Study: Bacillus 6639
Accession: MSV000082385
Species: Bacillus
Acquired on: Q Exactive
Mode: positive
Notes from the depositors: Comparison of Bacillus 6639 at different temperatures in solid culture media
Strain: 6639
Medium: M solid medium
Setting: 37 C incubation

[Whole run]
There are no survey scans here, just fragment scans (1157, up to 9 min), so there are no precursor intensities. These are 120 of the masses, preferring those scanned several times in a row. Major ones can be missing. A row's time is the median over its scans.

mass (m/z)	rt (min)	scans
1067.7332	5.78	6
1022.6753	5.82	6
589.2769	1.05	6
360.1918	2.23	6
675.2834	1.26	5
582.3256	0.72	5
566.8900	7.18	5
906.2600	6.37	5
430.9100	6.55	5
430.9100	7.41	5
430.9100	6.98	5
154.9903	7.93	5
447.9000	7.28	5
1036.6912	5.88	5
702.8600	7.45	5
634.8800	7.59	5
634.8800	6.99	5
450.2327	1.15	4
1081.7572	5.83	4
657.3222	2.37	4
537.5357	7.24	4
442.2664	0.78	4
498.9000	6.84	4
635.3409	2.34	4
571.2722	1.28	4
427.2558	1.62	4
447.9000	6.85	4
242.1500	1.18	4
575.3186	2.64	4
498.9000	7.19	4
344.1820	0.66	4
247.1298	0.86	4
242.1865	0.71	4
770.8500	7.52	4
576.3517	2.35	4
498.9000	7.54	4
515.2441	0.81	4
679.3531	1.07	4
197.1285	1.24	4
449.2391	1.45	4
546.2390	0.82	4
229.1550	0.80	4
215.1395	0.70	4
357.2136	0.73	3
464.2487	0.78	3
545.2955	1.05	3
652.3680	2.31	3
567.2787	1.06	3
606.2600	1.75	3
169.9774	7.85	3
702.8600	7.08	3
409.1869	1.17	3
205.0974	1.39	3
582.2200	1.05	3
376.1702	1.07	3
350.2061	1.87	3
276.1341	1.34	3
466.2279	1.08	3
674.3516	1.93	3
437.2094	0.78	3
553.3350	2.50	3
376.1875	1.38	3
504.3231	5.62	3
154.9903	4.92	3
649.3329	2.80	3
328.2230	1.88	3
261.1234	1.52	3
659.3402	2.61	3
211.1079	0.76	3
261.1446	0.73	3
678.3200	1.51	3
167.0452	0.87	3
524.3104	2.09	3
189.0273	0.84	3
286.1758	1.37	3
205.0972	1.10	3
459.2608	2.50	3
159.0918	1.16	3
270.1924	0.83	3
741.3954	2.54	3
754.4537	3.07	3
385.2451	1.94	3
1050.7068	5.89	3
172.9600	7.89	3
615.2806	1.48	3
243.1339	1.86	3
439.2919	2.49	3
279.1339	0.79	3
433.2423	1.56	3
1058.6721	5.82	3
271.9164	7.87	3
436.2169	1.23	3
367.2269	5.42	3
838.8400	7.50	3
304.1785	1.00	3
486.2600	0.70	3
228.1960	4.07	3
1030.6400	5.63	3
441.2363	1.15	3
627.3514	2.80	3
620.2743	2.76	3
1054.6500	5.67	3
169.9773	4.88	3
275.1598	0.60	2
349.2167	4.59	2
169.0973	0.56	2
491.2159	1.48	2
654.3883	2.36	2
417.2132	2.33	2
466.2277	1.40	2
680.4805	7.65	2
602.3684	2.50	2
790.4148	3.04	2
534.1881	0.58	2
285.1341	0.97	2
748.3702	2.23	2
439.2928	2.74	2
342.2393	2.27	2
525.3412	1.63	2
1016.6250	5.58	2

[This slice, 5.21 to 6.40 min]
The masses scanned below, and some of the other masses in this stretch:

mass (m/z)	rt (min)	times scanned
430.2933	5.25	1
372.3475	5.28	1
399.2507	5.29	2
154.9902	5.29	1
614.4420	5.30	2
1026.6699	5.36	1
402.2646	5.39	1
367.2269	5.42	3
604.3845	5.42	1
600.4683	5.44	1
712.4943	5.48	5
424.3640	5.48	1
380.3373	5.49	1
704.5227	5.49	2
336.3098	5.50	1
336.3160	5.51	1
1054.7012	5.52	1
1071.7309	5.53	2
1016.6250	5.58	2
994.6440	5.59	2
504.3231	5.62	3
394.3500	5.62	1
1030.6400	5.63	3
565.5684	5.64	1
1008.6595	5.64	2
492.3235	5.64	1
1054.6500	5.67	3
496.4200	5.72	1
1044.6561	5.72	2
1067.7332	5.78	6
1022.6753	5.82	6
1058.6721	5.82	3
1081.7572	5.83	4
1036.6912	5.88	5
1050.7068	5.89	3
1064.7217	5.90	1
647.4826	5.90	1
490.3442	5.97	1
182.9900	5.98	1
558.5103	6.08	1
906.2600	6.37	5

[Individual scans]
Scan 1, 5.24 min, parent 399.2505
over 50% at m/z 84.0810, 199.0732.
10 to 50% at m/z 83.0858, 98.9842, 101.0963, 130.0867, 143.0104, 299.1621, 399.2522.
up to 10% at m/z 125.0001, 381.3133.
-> Fragments with one fitting formula: 130.0867 C6H12NO2+, 101.0963 C6H13O+, 84.0810 C5H10N+, 83.0858 C6H11+. Possible markers: 84.0810 (lysine or pipecolate immonium).

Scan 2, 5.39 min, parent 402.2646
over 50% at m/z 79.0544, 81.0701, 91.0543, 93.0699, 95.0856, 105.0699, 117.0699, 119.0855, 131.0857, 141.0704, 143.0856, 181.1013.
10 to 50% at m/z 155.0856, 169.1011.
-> Likely formula C24H32O4 ([M+NH4]+, ion C24H36NO4+). Confidence 0.74.
Structure candidates for C24H32O4 [M+NH4]+, most likely first: Resibufogenin, CC12CCC(O)CC1CCC1C2CCC2(C)C(c3ccc(=O)oc3)CC3OC312 (9%); CC(c1ccccc1)C(O)C=CC1C2CCC(O2)C1CCC=CCCC(=O)O (7%); something else (84%)
Peak formulas, by exact mass: 181.1013 C14H13+; 169.1011 C13H13+; 155.0856 C12H11+; 143.0856 C11H11+; 141.0704 C11H9+; 131.0857 C10H11+; 119.0855 C9H11+; 117.0699 C9H9+; 105.0699 C8H9+; 95.0856 C7H11+; 93.0699 C7H9+; 91.0543 C7H7+; 81.0701 C6H9+; 79.0544 C6H7+

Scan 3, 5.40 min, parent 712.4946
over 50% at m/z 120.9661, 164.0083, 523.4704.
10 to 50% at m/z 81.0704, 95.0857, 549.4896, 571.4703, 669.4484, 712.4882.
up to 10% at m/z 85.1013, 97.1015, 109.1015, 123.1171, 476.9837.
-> Fragments with one fitting formula: 123.1171 C9H15+, 109.1015 C8H13+, 97.1015 C7H13+, 95.0857 C7H11+, 85.1013 C6H13+, 81.0704 C6H9+.

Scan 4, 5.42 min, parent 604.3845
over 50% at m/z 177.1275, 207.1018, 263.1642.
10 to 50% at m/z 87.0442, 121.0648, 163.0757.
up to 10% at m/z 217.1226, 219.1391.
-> [M+NH4]+ of C34H50O8, probably Cc1cc(CCC(=O)OCCOCCOCCOC(=O)CCc2cc(C)c(O)c(C(C)(C)C)c2)cc(C(C)(C)C)c1O. Confidence 0.85.
Structure candidates for C34H50O8 [M+NH4]+, most likely first: Cc1cc(CCC(=O)OCCOCCOCCOC(=O)CCc2cc(C)c(O)c(C(C)(C)C)c2)cc(C(C)(C)C)c1O (85%); something else (15%)
Peak formulas, by exact mass: 263.1642 C16H23O3+ from *CCOC(=O)CCc1cc(C)c(O)c(C(C)(C)C)c1; 219.1391 C14H19O2+ from *C(=O)CCc1cc(C)c(O)c(C(C)(C)C)c1; 217.1226 C14H17O2+; 207.1018 C12H15O3+; 177.1275 C12H17O+ from *Cc1cc(C)c(O)c(C(C)(C)C)c1; 163.0757 C10H11O2+; 121.0648 C8H9O+; 87.0442 C4H7O2+

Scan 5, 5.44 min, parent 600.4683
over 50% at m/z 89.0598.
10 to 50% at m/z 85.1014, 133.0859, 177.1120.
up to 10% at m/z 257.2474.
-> [M+NH4]+ of C30H62O10; probably Polidocanol, CCCCCCCCCCCCOCCOCCOCCOCCOCCOCCOCCOCCOCCO or a near isomer. Confidence 0.87.
Peak formulas, by exact mass: 257.2474 C16H33O2+; 177.1120 C8H17O4+; 133.0859 C6H13O3+; 89.0598 C4H9O2+; 85.1014 C6H13+

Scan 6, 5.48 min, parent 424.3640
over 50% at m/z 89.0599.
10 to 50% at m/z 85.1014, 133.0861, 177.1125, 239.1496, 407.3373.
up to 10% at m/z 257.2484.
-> [M+NH4]+ of C22H46O6; probably Laureth-5, CCCCCCCCCCCCOCCOCCOCCOCCOCCO or a near isomer. Confidence 0.82.
Peak formulas, by exact mass: 407.3373 C22H47O6+ (loss of NH3); 239.1496 C10H23O6+; 85.1014 C6H13+

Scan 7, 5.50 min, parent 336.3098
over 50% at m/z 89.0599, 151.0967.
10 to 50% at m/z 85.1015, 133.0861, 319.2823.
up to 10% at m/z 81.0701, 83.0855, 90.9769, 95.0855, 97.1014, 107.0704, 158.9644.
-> [M+NH4]+ of C18H38O4; probably Triethylene Glycol Monododecyl Ether, CCCCCCCCCCCCOCCOCCOCCO or a near isomer. Confidence 0.71.
Peak formulas, by exact mass: 151.0967 C6H15O4+; 107.0704 C4H11O3+; 97.1014 C7H13+; 95.0855 C7H11+; 85.1015 C6H13+; 83.0855 C6H11+; 81.0701 C6H9+

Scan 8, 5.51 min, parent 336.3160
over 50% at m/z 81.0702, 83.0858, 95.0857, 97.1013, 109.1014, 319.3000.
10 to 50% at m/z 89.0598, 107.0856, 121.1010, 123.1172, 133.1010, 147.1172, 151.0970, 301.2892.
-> Fragments with one fitting formula: 133.1010 C10H13+, 123.1172 C9H15+, 121.1010 C9H13+, 109.1014 C8H13+, 107.0856 C8H11+, 97.1013 C7H13+, 95.0857 C7H11+, 89.0598 C4H9O2+, 83.0858 C6H11+, 81.0702 C6H9+. Possible markers: 89.0598 (polyethylene glycol unit).

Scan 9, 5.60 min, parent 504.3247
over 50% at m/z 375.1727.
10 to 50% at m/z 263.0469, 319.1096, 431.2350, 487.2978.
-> [M+NH4]+ of C29H43O4P; best candidate, uncertain: CC(C)(C)c1cc2c(c(C(C)(C)C)c1)OP(=O)(O)Oc1c(cc(C(C)(C)C)cc1C(C)(C)C)C2. Confidence 0.63.
Structure candidates for C29H43O4P [M+NH4]+, most likely first: CC(C)(C)c1cc2c(c(C(C)(C)C)c1)OP(=O)(O)Oc1c(cc(C(C)(C)C)cc1C(C)(C)C)C2 (63%); something else (37%)
Peak formulas, by exact mass: 487.2978 C29H44O4P+ (loss of NH3); 431.2350 C25H36O4P+ (loss of C4H11N); 375.1727 C21H28O4P+; 319.1096 C17H20O4P+; 263.0469 C13H12O4P+

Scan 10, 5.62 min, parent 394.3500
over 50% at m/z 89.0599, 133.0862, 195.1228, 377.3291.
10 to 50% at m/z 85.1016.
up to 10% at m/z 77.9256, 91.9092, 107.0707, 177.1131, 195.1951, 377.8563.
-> Fragments with one fitting formula: 133.0862 C6H13O3+, 107.0707 C4H11O3+, 89.0599 C4H9O2+, 85.1016 C6H13+. Possible markers: 133.0862 (polyethylene glycol unit), 89.0599 (polyethylene glycol unit).

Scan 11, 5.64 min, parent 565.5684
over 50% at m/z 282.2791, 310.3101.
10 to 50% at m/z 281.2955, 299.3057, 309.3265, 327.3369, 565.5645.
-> [M+H]+ of C36H72N2O2; probably N-[2-(hexadecanoylamino)ethyl]octadecanamide, CCCCCCCCCCCCCCCCCC(=O)NCCNC(=O)CCCCCCCCCCCCCCC or a near isomer. Confidence 0.73.
Peak formulas, by exact mass: 565.5645 precursor; 327.3369 C20H43N2O+; 310.3101 C20H40NO+; 309.3265 C20H41N2+; 299.3057 C18H39N2O+; 282.2791 C18H36NO+; 281.2955 C18H37N2+

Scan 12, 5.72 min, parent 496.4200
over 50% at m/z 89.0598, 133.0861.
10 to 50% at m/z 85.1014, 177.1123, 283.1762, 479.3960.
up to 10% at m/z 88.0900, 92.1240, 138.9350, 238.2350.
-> Tentatively 3,6,9,12,15,18-Hexaoxadotriacontan-1-ol, CCCCCCCCCCCCCCOCCOCCOCCOCCOCCOCCO or a related isomer (C26H54O7, [M+NH4]+). Confidence 0.56.
Peak formulas, by exact mass: 479.3960 C26H55O7+ (loss of NH3); 283.1762 C12H27O7+; 85.1014 C6H13+

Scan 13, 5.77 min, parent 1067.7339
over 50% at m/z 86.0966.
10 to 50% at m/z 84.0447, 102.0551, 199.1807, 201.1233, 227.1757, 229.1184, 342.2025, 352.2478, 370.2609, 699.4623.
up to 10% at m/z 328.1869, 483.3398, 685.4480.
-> Likely formula C54H95N7O13 ([M+NH4]+, ion C54H99N8O13+). Confidence 0.96. Class: Peptidomimetics.
Structure candidates for C54H95N7O13 [M+NH4]+, most likely first: Surfactin D, CC(C)CCCCCCCCCCC1CC(=O)NC(CCC(=O)O)C(=O)NC(CC(C)C)C(=O)NC(CC(C)C)C(=O)NC(C(C)C)C(=O)NC(CC(=O)O)C(=O)NC(CC(C)C)C(=O)NC(CC(C)C)C(=O)O1 (10%); something else (90%)
Peak formulas, by exact mass: 370.2609 C21H32N5O+; 352.2478 C20H34NO4+; 229.1184 C10H17N2O4+; 227.1757 C12H23N2O2+; 201.1233 C9H17N2O3+; 199.1807 C11H23N2O+; 102.0551 C4H8NO2+; 86.0966 C5H12N+; 84.0447 C4H6NO+

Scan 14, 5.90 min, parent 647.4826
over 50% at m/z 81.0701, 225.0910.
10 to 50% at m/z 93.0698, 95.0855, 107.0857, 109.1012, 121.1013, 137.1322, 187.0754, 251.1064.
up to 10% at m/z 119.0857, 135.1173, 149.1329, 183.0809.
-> Tentative composition C46H63O2+. Confidence 0.58.
Peak formulas, by exact mass: 251.1064 C17H15O2+; 225.0910 C15H13O2+; 187.0754 C12H11O2+; 183.0809 C13H11O+; 149.1329 C11H17+; 137.1322 C10H17+; 135.1173 C10H15+; 121.1013 C9H13+; 119.0857 C9H11+; 109.1012 C8H13+; 107.0857 C8H11+; 95.0855 C7H11+; 93.0698 C7H9+; 81.0701 C6H9+

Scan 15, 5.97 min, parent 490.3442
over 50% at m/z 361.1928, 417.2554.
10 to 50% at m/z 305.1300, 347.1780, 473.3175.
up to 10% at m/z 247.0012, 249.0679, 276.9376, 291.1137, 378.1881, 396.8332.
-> Tentative composition C29H49NO3P+. Confidence 0.78.
Peak formulas, by exact mass: 473.3175 C29H46O3P+ (loss of NH3); 417.2554 C25H38O3P+ (loss of C4H11N); 361.1928 C21H30O3P+; 347.1780 C20H28O3P+; 305.1300 C17H22O3P+; 291.1137 C16H20O3P+; 249.0679 C13H14O3P+

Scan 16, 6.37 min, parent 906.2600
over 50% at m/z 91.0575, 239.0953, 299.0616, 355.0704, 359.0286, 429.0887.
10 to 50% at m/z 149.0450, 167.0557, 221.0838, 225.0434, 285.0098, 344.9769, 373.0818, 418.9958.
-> Reads as siloxane background ion. Confidence 0.95.

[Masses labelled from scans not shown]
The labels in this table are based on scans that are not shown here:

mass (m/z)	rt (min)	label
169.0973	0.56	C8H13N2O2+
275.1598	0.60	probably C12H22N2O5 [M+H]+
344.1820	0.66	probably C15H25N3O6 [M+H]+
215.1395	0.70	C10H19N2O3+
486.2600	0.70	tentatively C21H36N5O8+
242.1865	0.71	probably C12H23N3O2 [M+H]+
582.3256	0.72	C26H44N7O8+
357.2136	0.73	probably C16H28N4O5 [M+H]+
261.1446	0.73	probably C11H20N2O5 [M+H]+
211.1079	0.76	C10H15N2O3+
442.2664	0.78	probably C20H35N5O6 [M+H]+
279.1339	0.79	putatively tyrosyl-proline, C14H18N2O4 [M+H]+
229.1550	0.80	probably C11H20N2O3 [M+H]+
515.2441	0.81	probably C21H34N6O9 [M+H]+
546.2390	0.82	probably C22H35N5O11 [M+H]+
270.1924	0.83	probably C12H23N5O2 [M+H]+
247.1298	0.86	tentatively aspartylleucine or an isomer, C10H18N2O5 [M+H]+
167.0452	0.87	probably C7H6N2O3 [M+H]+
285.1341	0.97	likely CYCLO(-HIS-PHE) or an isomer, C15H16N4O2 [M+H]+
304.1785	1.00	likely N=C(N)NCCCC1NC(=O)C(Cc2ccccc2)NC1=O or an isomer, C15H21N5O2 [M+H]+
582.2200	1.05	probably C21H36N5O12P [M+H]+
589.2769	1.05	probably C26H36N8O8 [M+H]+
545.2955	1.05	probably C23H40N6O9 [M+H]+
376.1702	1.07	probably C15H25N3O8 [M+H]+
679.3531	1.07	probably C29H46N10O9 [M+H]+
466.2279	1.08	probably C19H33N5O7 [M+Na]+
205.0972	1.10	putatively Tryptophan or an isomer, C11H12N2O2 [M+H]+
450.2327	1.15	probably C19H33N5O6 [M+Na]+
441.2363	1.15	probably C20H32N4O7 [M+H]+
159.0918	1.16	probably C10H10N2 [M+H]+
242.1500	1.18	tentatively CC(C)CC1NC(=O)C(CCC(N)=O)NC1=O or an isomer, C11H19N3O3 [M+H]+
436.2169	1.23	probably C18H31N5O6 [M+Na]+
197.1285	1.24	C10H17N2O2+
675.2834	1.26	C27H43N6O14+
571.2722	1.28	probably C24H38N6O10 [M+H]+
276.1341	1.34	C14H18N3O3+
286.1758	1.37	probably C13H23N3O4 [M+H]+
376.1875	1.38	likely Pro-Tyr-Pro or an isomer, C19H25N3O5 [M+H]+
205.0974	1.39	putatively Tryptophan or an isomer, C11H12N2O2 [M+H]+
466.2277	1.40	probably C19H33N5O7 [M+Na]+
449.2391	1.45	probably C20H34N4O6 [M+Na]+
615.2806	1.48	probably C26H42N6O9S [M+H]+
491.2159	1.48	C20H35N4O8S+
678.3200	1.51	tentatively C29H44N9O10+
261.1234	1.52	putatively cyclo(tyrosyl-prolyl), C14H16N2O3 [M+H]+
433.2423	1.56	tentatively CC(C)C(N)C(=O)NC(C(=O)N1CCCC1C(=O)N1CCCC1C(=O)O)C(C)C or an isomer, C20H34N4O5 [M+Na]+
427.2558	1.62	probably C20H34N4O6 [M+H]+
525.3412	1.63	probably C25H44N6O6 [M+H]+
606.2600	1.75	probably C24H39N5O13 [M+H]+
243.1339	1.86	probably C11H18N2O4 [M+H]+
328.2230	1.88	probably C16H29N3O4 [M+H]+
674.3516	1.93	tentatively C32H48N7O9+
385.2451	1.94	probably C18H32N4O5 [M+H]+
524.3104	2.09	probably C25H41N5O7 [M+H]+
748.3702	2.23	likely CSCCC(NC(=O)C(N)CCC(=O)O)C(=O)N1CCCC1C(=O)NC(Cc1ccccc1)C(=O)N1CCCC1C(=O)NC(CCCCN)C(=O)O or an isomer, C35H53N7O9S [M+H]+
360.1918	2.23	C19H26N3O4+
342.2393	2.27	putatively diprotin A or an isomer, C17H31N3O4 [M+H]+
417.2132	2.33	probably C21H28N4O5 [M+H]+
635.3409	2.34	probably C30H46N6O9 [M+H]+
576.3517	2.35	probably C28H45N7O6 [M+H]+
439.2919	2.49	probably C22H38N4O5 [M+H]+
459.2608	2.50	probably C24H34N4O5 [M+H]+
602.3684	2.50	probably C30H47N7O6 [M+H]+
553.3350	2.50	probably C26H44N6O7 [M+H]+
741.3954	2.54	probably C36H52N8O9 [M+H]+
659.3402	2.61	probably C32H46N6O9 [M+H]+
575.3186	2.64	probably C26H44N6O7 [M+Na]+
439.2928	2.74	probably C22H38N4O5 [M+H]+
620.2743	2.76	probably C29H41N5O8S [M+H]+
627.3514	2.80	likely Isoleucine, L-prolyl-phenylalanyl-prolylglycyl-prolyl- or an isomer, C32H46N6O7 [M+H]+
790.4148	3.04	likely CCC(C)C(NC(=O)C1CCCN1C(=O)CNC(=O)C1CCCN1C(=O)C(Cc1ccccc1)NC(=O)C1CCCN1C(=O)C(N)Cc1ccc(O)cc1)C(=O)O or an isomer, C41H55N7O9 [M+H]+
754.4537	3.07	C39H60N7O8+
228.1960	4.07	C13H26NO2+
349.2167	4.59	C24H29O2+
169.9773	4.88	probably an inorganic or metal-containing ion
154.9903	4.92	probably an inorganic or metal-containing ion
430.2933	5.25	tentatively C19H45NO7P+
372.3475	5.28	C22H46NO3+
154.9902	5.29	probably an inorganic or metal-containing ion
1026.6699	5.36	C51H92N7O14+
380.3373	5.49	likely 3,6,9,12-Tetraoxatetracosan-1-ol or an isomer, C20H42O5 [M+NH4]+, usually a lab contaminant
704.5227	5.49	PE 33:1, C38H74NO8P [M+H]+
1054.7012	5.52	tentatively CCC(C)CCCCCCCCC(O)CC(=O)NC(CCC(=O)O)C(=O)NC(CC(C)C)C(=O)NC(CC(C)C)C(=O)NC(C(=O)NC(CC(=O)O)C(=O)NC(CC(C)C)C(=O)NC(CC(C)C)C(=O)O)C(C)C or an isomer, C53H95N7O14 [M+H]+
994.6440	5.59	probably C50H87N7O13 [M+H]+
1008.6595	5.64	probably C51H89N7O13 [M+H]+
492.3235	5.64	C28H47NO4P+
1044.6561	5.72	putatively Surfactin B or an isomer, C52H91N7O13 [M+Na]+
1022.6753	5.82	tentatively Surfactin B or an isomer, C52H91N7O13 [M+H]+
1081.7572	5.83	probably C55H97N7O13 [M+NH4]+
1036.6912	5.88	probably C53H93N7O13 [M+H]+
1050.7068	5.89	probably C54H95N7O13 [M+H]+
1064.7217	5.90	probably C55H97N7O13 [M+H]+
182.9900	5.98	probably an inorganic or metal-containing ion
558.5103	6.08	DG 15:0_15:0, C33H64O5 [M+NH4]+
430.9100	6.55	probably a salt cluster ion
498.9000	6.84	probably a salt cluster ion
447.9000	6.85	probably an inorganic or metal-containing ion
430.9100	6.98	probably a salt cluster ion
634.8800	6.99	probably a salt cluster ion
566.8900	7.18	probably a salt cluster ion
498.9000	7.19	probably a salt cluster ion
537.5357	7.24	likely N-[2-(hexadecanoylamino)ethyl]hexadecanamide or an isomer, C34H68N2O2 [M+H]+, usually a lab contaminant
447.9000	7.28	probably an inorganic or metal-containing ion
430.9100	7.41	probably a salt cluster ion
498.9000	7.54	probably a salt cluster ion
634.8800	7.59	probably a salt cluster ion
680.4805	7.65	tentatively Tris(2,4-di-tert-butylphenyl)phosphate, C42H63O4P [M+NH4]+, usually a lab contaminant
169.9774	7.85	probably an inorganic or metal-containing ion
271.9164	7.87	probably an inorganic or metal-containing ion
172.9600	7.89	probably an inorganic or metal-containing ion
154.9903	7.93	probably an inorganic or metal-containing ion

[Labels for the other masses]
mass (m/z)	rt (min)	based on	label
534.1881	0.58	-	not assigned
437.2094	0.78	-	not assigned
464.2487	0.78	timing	probably [M+Na]+ of the molecule that gives 442.2664 (C20H35N5O6)
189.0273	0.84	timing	probably [M+Na]+ of the molecule that gives 167.0452 (C7H6N2O3)
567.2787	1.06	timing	probably [M+Na]+ of the molecule that gives 545.2955 (C23H40N6O9)
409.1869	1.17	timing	probably [2M+H]+ of the molecule that gives 205.0972 (putatively Tryptophan or an isomer)
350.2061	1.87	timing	probably [M+Na]+ of the molecule that gives 328.2230 (C16H29N3O4)
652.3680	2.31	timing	probably [M+NH4]+ of the molecule that gives 635.3409 (C30H46N6O9)
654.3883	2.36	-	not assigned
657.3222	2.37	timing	probably [M+Na]+ of the molecule that gives 635.3409 (C30H46N6O9)
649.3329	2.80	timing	probably [M+Na]+ of the molecule that gives 627.3514 (C32H46N6O7)
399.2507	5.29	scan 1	not assigned
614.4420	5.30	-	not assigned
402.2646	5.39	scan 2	probably C24H32O4 [M+NH4]+
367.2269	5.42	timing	probably [M+H-H2O]+ of the molecule that gives 402.2646 (C24H32O4)
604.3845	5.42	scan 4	likely Cc1cc(CCC(=O)OCCOCCOCCOC(=O)CCc2cc(C)c(O)c(C(C)(C)C)c2)cc(C(C)(C)C)c1O, C34H50O8 [M+NH4]+, usually a lab contaminant
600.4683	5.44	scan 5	likely Polidocanol or an isomer, C30H62O10 [M+NH4]+, usually a lab contaminant
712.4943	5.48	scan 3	not assigned
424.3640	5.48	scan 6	likely Laureth-5 or an isomer, C22H46O6 [M+NH4]+, usually a lab contaminant
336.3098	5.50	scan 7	likely Triethylene Glycol Monododecyl Ether or an isomer, C18H38O4 [M+NH4]+, usually a lab contaminant
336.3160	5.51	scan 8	not assigned
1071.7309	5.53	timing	probably [M+NH4]+ of the molecule that gives 1054.7012 (C53H95N7O14)
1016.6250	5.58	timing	probably [M+Na]+ of the molecule that gives 994.6440 (C50H87N7O13)
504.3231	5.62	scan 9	tentatively CC(C)(C)c1cc2c(c(C(C)(C)C)c1)OP(=O)(O)Oc1c(cc(C(C)(C)C)cc1C(C)(C)C)C2, C29H43O4P [M+NH4]+, usually a lab contaminant
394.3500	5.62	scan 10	not assigned
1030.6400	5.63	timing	probably [M+Na]+ of the molecule that gives 1008.6595 (C51H89N7O13)
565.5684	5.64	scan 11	likely N-[2-(hexadecanoylamino)ethyl]octadecanamide or an isomer, C36H72N2O2 [M+H]+, usually a lab contaminant
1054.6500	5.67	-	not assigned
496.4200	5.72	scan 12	tentatively 3,6,9,12,15,18-Hexaoxadotriacontan-1-ol or an isomer, C26H54O7 [M+NH4]+, usually a lab contaminant
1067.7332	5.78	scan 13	probably C54H95N7O13 [M+NH4]+
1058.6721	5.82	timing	probably [M+Na]+ of the molecule that gives 1036.6912 (C53H93N7O13)
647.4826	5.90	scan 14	tentatively C46H63O2+
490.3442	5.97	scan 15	tentatively C29H49NO3P+
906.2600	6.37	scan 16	probably a siloxane background ion
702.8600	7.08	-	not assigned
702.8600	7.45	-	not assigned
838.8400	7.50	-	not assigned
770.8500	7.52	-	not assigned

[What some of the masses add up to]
- At 0.78 min, 2 masses probably come from one molecule, C20H35N5O6: 442.2664 [M+H]+ and 464.2487 [M+Na]+.
- At 0.87 min, 2 masses probably come from one molecule, C7H6N2O3: 167.0452 [M+H]+ and 189.0273 [M+Na]+.
- At 1.05 min, 2 masses probably come from one molecule, C23H40N6O9: 545.2955 [M+H]+ and 567.2787 [M+Na]+.
- At 1.10 min, 2 masses probably come from one molecule, putatively Tryptophan or an isomer (C11H12N2O2): 205.0972 [M+H]+ and 409.1869 [2M+H]+.
- At 1.88 min, 2 masses probably come from one molecule, C16H29N3O4: 328.2230 [M+H]+ and 350.2061 [M+Na]+.
- At 2.34 min, 3 masses probably come from one molecule, C30H46N6O9: 635.3409 [M+H]+, 657.3222 [M+Na]+ and 652.3680 [M+NH4]+.
- At 2.80 min, 2 masses probably come from one molecule, likely Isoleucine, L-prolyl-phenylalanyl-prolylglycyl-prolyl- or an isomer (C32H46N6O7): 627.3514 [M+H]+ and 649.3329 [M+Na]+.
- At 5.39 min, 2 masses probably come from one molecule, C24H32O4: 402.2646 [M+NH4]+ and 367.2269 [M+H-H2O]+.
- At 5.52 min, 2 masses probably come from one molecule, tentatively CCC(C)CCCCCCCCC(O)CC(=O)NC(CCC(=O)O)C(=O)NC(CC(C)C)C(=O)NC(CC(C)C)C(=O)NC(C(=O)NC(CC(=O)O)C(=O)NC(CC(C)C)C(=O)NC(CC(C)C)C(=O)O)C(C)C or an isomer (C53H95N7O14): 1054.7012 [M+H]+ and 1071.7309 [M+NH4]+.
- At 5.59 min, 2 masses probably come from one molecule, C50H87N7O13: 994.6440 [M+H]+ and 1016.6250 [M+Na]+.
- At 5.64 min, 2 masses probably come from one molecule, C51H89N7O13: 1008.6595 [M+H]+ and 1030.6400 [M+Na]+.
- At 5.88 min, 2 masses probably come from one molecule, C53H93N7O13: 1036.6912 [M+H]+ and 1058.6721 [M+Na]+.